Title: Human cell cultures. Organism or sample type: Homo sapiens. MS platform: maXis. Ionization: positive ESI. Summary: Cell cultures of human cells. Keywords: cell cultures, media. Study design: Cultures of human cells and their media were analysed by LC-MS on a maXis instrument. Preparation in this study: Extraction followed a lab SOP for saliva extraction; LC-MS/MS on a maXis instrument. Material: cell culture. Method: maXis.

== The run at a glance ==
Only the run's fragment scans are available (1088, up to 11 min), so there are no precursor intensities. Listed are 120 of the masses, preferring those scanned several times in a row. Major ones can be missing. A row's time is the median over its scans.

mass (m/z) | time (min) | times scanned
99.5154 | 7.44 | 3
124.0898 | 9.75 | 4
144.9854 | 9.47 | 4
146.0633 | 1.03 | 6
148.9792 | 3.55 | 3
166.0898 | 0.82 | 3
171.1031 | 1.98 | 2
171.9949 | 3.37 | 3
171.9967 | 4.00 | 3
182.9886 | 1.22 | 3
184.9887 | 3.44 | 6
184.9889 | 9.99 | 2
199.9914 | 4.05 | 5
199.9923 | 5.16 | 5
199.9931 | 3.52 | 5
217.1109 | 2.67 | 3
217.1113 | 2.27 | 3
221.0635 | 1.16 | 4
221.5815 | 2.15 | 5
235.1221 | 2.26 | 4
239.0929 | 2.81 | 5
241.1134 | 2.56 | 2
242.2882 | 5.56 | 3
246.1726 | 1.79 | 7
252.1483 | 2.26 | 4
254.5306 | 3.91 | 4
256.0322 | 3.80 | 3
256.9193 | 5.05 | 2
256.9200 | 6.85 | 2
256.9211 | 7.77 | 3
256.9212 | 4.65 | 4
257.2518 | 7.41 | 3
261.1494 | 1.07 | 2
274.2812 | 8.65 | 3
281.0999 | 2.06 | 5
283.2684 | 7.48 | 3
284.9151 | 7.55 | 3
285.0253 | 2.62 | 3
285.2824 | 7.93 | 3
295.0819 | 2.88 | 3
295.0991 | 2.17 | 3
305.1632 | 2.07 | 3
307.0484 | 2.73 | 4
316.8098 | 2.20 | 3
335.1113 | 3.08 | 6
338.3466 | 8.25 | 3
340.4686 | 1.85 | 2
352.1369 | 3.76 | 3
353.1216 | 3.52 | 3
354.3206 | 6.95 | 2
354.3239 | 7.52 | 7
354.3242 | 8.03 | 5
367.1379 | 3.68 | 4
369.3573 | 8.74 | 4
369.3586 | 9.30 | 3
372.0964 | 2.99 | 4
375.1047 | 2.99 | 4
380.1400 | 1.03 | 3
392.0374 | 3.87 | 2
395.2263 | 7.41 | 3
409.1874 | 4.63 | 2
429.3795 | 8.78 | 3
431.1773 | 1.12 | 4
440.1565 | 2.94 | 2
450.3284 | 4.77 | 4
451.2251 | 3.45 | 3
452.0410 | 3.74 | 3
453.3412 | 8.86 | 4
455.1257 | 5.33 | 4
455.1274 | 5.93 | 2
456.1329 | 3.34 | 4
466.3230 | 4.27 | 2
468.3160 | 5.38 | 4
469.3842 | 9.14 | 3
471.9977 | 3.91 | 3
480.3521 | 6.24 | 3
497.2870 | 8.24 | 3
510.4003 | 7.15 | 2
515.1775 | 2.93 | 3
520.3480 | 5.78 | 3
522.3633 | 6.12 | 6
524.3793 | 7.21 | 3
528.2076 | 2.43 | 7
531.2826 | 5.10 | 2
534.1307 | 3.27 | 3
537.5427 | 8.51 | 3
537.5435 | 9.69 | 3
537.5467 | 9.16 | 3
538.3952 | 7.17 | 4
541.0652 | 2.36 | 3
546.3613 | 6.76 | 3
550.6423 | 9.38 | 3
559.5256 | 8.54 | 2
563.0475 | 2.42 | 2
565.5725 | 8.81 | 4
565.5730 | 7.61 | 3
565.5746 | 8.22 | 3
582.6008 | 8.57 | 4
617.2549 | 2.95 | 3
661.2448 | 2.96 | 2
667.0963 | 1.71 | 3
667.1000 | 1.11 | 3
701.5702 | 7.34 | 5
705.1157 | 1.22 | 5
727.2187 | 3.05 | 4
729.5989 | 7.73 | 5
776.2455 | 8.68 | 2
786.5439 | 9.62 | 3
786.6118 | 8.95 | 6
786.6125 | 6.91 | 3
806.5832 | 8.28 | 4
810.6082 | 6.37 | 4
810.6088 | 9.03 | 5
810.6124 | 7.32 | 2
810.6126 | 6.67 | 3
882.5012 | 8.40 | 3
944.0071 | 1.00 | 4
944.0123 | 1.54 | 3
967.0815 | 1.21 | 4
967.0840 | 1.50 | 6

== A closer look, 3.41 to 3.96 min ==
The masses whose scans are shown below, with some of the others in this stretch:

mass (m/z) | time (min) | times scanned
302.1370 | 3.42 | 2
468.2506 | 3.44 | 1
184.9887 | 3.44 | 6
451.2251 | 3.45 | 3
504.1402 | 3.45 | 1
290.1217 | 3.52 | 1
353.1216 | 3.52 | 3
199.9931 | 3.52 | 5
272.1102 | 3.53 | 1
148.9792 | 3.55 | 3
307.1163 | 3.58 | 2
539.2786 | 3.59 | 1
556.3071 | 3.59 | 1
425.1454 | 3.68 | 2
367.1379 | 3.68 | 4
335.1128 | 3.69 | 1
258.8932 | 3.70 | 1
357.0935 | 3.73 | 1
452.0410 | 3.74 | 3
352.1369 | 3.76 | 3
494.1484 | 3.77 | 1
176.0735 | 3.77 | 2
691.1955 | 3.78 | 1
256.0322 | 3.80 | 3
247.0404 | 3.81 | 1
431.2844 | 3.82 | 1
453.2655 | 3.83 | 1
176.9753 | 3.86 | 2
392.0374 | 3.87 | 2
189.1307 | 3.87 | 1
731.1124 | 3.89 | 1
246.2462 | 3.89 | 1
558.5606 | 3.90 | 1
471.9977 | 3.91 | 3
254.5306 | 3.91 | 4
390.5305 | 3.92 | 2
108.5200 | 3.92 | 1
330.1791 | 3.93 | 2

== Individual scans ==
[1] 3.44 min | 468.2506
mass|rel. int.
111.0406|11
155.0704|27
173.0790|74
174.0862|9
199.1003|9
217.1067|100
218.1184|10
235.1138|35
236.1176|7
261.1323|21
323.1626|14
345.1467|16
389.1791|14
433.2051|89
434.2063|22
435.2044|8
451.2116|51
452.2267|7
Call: Ion C20H38NO11+, likely [M+NH4]+ of C20H34O11; structure open. Likely class: Carboxylic acids and derivatives.
Possible structures for C20H34O11 [M+NH4]+ (probability):
- O=C(O)CCCCC(=O)OCCOCCOC(=O)CCCCC(=O)OCCOCCO (in silico) 6%
- O=C(O)CCCCC(=O)OCCOCCOCCOCCOC(=O)CCCCC(=O)O 4%
- other 90%
Fragment ions:
- 155.0704: C8H11O3+
- 217.1067: C10H17O5+
- 218.1184: C13H16NO2+
- 235.1138: C17H15O+
- 261.1323: C12H21O6+
- 389.1791: C18H29O9+
- 433.2051: C20H33O10+ loss of H2O + NH3

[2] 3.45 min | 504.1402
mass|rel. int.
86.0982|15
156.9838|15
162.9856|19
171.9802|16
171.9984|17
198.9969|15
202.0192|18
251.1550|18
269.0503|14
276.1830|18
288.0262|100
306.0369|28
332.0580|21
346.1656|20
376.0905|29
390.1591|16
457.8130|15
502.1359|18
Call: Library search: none. Formula candidates: C19H27N3O11P+ 0.10. Fragments with one fitting formula: 86.0982 C5H12N+.

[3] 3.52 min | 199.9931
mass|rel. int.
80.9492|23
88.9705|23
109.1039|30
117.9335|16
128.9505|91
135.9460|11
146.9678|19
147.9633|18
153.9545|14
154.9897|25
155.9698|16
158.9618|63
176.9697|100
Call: Likely inorganic or metal-containing ion. This scan alone may not settle the call.

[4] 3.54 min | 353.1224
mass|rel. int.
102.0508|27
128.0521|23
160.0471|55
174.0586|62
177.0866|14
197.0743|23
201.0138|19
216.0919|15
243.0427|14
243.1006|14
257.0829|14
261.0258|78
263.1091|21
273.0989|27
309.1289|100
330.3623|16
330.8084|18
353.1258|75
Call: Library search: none. No confident formula. Losses from the precursor: CO2 to 309.1289, C6H8O6 to 177.0866.

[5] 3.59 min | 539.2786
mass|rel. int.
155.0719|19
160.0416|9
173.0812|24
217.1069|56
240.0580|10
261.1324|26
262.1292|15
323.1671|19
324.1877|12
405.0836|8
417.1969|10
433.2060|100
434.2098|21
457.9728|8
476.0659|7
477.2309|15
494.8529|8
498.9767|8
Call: Best ion formula, uncertain: C24H43O13+. This scan alone may not settle the call.
Fragment ions:
- 155.0719: C8H11O3+
- 173.0812: C8H13O4+
- 217.1069: C10H17O5+
- 261.1324: C12H21O6+
- 417.1969: C16H33O12+ loss of C8H10O
- 433.2060: C20H33O10+ loss of C4H10O3
- 477.2309: C22H37O11+ loss of C2H6O2

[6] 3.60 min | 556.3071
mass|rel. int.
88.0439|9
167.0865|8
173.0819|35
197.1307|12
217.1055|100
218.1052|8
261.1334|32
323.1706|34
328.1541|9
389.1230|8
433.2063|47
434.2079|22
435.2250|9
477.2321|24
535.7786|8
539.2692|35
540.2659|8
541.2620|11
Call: Ion C24H46NO13+, likely [M+NH4]+ of C24H42O13; structure open. This scan alone may not settle the call.
Possible structures for C24H42O13 [M+NH4]+ (probability):
- O=C(CCCCC(=O)OCCOCCOC(=O)CCCCC(=O)OCCOCCO)OCCOCCO (in silico) 11%
- other 89%
Fragment ions:
- 167.0865: C13H11+
- 173.0819: C8H13O4+
- 217.1055: C10H17O5+
- 218.1052: C9H16NO5+
- 261.1334: C12H21O6+
- 323.1706: C14H27O8+
- 435.2250: C20H35O10+ loss of C4H11NO3
- 477.2321: C22H37O11+
- 539.2692: C24H43O13+ loss of NH3
- 540.2659: C23H42NO13+ loss of CH4

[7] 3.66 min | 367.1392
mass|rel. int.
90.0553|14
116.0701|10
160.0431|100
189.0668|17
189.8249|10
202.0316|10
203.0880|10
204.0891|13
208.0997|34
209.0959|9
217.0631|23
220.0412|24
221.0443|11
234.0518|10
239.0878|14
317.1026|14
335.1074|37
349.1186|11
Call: [M+H]+ of C17H22N2O5S; best candidate, uncertain: COC(=O)C(NC(=O)Cc1ccccc1)C1NC(C(=O)O)C(C)(C)S1. This scan alone may not settle the call.
Possible structures for C17H22N2O5S [M+H]+ (probability):
- COC(=O)C(NC(=O)Cc1ccccc1)C1NC(C(=O)O)C(C)(C)S1 61%
- other 39%
Fragment ions:
- 90.0553: C3H8NO2+
- 116.0701: C5H10NO2+
- 160.0431: C6H10NO2S+
- 189.0668: C10H9N2O2+ loss of C7H14O3S
- 204.0891: C8H14NO5+ loss of C9H9NS
- 335.1074: C16H19N2O4S+ loss of CH4O

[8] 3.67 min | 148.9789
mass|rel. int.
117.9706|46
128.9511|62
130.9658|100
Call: Likely inorganic or metal-containing ion. This scan alone may not settle the call.

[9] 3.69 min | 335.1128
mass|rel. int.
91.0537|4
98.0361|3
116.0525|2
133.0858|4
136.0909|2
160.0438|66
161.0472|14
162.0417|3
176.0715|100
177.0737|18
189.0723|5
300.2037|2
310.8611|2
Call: Tentatively Penicillin G, CC1(C)SC2C(NC(=O)Cc3ccccc3)C(=O)N2C1C(=O)O or a related isomer (C16H18N2O4S, [M+H]+).
Possible structures for C16H18N2O4S [M+H]+ (probability):
- Penicillin G, CC1(C)SC2C(NC(=O)Cc3ccccc3)C(=O)N2C1C(=O)O 11%
- other 89%
Fragment ions:
- 160.0438: C6H10NO2S+ loss of C10H9NO2
- 176.0715: C10H10NO2+ loss of C6H9NO2S

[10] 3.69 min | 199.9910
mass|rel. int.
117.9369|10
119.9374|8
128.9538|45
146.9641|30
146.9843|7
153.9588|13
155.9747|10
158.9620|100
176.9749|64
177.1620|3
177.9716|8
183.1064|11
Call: Likely inorganic or metal-containing ion.

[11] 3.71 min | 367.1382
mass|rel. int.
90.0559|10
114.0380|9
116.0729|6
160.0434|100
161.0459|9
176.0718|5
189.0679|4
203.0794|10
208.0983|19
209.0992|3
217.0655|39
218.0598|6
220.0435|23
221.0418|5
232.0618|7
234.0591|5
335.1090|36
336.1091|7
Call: [M+H]+ of C17H22N2O5S, probably COC(=O)C(NC(=O)Cc1ccccc1)C1NC(C(=O)O)C(C)(C)S1.
Possible structures for C17H22N2O5S [M+H]+ (probability):
- COC(=O)C(NC(=O)Cc1ccccc1)C1NC(C(=O)O)C(C)(C)S1 71%
- other 29%
Fragment ions:
- 90.0559: C3H8NO2+
- 114.0380: C5H8NS+
- 116.0729: C5H10NO2+
- 160.0434: C6H10NO2S+ (piece *C1NC(C(=O)O)C(C)(C)S1)
- 176.0718: C10H10NO2+ loss of C7H13NO3S
- 208.0983: C11H14NO3+ (piece *C(NC(=O)Cc1ccccc1)C(=O)OC)
- 218.0598: C15H8NO+
- 220.0435: C11H10NO2S+ loss of C6H13NO3
- 221.0418: C15H9S+
- 232.0618: C12H10NO4+ loss of C5H13NOS
- 234.0591: C12H12NO2S+ loss of C5H11NO3
- 335.1090: C16H19N2O4S+ loss of CH4O

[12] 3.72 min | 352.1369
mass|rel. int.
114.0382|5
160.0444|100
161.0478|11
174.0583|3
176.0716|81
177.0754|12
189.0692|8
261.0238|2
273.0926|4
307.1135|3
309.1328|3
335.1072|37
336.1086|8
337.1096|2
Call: Comes out with scan 9, and together they fit one molecule, C16H18N2O4S, as [M+H]+ there and [M+NH4]+ here. Likely Penicillin G, CC1(C)SC2C(NC(=O)Cc3ccccc3)C(=O)N2C1C(=O)O or a close isomer (C16H18N2O4S, [M+NH4]+). Likely class: Peptidomimetics.
Fragment ions:
- 114.0382: C5H8NS+
- 160.0444: C6H10NO2S+ loss of C10H12N2O2
- 176.0716: C10H10NO2+ loss of C6H12N2O2S
- 335.1072: C16H19N2O4S+ loss of NH3

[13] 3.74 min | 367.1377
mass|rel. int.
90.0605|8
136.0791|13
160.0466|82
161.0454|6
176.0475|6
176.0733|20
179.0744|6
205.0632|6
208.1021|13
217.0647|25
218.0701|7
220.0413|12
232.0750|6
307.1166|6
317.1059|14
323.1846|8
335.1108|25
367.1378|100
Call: Composition C17H23N2O5S+; not identified further. This scan alone may not settle the call.
Fragment ions:
- 136.0791: C5H14NOS+
- 161.0454: C6H9O5+
- 179.0744: C7H15O3S+ loss of C10H8N2O2
- 208.1021: C8H18NO3S+ loss of C9H5NO2
- 232.0750: C16H10NO+
- 335.1108: C16H19N2O4S+ loss of CH4O
- 367.1378: C17H23N2O5S+ (precursor)

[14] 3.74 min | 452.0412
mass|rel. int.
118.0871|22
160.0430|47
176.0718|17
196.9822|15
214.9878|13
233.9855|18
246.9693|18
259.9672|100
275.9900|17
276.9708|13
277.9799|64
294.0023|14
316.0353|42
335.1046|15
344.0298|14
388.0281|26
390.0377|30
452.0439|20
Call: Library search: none. Formula candidates: C17H14N3O10S+ 0.48. Fragments with one fitting formula: 118.0871 C5H12NO2+.

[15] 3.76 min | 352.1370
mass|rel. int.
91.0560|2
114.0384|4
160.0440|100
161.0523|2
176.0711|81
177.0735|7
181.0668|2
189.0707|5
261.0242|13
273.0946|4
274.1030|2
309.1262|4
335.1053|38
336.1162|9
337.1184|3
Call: Comes out with scan 9, and together they fit one molecule, C16H18N2O4S, as [M+H]+ there and [M+NH4]+ here. Likely Penicillin G, CC1(C)SC2C(NC(=O)Cc3ccccc3)C(=O)N2C1C(=O)O or a close isomer (C16H18N2O4S, [M+NH4]+).
Fragment ions:
- 114.0384: C5H8NS+
- 160.0440: C6H10NO2S+ loss of C10H12N2O2
- 176.0711: C10H10NO2+ loss of C6H12N2O2S
- 309.1262: C15H21N2O3S+ loss of HNCO
- 335.1053: C16H19N2O4S+ loss of NH3

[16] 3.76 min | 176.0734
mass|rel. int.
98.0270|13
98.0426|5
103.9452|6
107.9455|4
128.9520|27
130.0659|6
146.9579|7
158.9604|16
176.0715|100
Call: Best ion formula, uncertain: C10H10NO2+. This scan alone may not settle the call.

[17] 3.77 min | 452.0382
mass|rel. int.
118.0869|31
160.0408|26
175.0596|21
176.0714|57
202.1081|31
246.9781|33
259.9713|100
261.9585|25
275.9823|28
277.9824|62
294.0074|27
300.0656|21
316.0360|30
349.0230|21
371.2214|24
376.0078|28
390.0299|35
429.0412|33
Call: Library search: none. No confident formula. Fragments with one fitting formula: 118.0869 C5H12NO2+.

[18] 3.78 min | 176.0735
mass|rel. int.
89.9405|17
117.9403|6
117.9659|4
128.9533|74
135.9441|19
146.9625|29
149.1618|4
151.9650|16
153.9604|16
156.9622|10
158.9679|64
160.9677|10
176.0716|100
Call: Best ion formula, uncertain: C10H10NO2+. This scan alone may not settle the call. Much of the strong signal is not assigned to this ion.

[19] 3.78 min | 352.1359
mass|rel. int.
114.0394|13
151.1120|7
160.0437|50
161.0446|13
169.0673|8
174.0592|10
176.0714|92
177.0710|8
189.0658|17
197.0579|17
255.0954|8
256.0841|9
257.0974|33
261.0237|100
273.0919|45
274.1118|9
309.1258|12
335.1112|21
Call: Appears at about the same time as scan 9, and the two masses fit one molecule, C16H18N2O4S, as [M+H]+ there and [M+NH4]+ here. That would make the ion C16H22N3O4S+.
Fragment ions:
- 114.0394: C5H8NS+
- 151.1120: C10H15O+
- 160.0437: C6H10NO2S+ loss of C10H12N2O2
- 174.0592: C7H12NO2S+ loss of C9H10N2O2
- 176.0714: C10H10NO2+ loss of C6H12N2O2S
- 189.0658: C10H9N2O2+ loss of C6H13NO2S
- 255.0954: C15H15N2S+
- 257.0974: C11H17N2O3S+ loss of C5H5NO
- 273.0919: C11H17N2O4S+ loss of C5H5N
- 274.1118: C12H20NO4S+ loss of C4H2N2
- 309.1258: C15H21N2O3S+ loss of HNCO
- 335.1112: C16H19N2O4S+ loss of NH3

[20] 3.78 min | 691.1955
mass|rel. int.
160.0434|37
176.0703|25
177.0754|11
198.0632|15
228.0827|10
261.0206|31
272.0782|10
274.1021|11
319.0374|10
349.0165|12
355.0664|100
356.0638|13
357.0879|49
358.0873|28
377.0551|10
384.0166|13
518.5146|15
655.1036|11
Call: Comes out with scan 12, and together they fit one molecule, C16H18N2O4S, as [M+NH4]+ there and [2M+Na]+ here. The ion is then C32H36N4NaO8S2+.
Fragment ions:
- 160.0434: C6H10NO2S+

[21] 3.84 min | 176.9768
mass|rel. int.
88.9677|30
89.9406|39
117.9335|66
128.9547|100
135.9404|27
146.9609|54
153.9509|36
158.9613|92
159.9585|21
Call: Likely inorganic or metal-containing ion.

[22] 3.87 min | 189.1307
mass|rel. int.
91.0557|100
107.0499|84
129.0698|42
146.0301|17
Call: Best ion formula, uncertain: C13H17O+.
Possible structures for C13H16O [M+H]+ (probability):
- Cyclohexylphenylketone, O=C(c1ccccc1)C1CCCCC1 42%
- other 58%
Fragment ions:
- 91.0557: C7H7+ loss of C6H10O
- 107.0499: C7H7O+ loss of C6H10
- 129.0698: C10H9+ loss of C3H8O

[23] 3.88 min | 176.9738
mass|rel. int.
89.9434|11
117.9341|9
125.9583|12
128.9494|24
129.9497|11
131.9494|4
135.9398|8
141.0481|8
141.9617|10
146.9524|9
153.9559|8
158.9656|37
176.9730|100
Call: Likely inorganic or metal-containing ion. This scan alone may not settle the call.

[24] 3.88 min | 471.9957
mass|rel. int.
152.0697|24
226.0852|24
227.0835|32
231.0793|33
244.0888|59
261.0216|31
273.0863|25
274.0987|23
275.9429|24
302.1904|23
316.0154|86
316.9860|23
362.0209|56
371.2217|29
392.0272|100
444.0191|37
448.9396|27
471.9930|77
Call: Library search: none. No confident formula. Losses from the precursor: HPO3 to 392.0272.

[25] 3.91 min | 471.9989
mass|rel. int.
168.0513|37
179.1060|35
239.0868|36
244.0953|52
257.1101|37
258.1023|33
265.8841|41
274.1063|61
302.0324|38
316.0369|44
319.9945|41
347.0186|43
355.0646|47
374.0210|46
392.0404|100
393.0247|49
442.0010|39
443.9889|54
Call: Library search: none. No confident formula. Losses from the precursor: SO3 to 392.0404, H3PO4 to 374.0210.

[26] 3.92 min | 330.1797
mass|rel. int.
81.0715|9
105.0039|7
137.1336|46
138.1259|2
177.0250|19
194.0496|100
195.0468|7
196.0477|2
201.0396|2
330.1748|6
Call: Ion C16H28NO4S+, likely [M+H]+ of C16H27NO4S; structure open.
Possible structures for C16H27NO4S [M+H]+ (probability):
- CC1(C)C2CCC1(C)C(OC(=O)CCSCC(N)C(=O)O)C2 (in silico) 15%
- other 85%
Fragment ions:
- 81.0715: C6H9+
- 137.1336: C10H17+ loss of C6H11NO4S
- 194.0496: C6H12NO4S+ loss of C10H16
- 330.1748: C16H28NO4S+ (precursor)

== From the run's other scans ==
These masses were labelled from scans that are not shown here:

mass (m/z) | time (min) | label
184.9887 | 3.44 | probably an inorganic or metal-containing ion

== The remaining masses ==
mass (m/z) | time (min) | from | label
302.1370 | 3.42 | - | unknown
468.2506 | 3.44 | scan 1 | probably C20H34O11 [M+NH4]+
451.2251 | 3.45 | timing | probably [M+H]+ of the molecule that gives 468.2506 (C20H34O11)
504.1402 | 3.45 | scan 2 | unknown
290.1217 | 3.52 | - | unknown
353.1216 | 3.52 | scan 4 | unknown
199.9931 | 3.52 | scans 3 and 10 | probably an inorganic or metal-containing ion
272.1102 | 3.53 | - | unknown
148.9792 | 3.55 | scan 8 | probably an inorganic or metal-containing ion
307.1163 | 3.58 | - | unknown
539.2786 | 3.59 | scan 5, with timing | probably [M+H]+ of the molecule that gives 556.3071 (C24H42O13)
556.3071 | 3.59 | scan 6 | probably C24H42O13 [M+NH4]+
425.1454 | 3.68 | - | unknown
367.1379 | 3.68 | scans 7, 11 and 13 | likely COC(=O)C(NC(=O)Cc1ccccc1)C1NC(C(=O)O)C(C)(C)S1, C17H22N2O5S [M+H]+
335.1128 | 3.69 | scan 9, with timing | probably [M+H]+ of the molecule that gives 352.1369 (likely Penicillin G or an isomer)
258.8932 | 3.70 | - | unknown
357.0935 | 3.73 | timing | probably [M+Na]+ of the molecule that gives 352.1369 (likely Penicillin G or an isomer)
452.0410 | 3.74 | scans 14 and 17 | unknown
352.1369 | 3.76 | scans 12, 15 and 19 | likely Penicillin G or an isomer, C16H18N2O4S [M+NH4]+
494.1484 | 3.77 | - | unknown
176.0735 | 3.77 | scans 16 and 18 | tentatively C10H10NO2+
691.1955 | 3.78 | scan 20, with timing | probably [2M+Na]+ of the molecule that gives 352.1369 (likely Penicillin G or an isomer)
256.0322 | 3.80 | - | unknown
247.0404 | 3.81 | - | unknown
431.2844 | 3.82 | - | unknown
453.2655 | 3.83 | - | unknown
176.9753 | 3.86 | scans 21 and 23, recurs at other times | probably an inorganic or metal-containing ion (perhaps background, or a peak's tail)
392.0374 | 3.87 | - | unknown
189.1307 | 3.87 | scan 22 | tentatively C13H17O+
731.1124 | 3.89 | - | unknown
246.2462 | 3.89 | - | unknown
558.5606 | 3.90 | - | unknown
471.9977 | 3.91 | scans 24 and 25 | unknown
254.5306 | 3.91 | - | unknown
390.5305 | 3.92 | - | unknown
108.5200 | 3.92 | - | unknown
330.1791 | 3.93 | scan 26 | probably C16H27NO4S [M+H]+

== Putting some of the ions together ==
- At 3.44 min, 2 masses probably come from one molecule, C20H34O11: 468.2506 [M+NH4]+ and 451.2251 [M+H]+.
- At 3.59 min, 2 masses probably come from one molecule, C24H42O13: 556.3071 [M+NH4]+ and 539.2786 [M+H]+.
- At 3.76 min, 4 masses probably come from one molecule, likely Penicillin G or an isomer (C16H18N2O4S): 352.1369 [M+NH4]+, 335.1128 [M+H]+, 357.0935 [M+Na]+ and 691.1955 [2M+Na]+.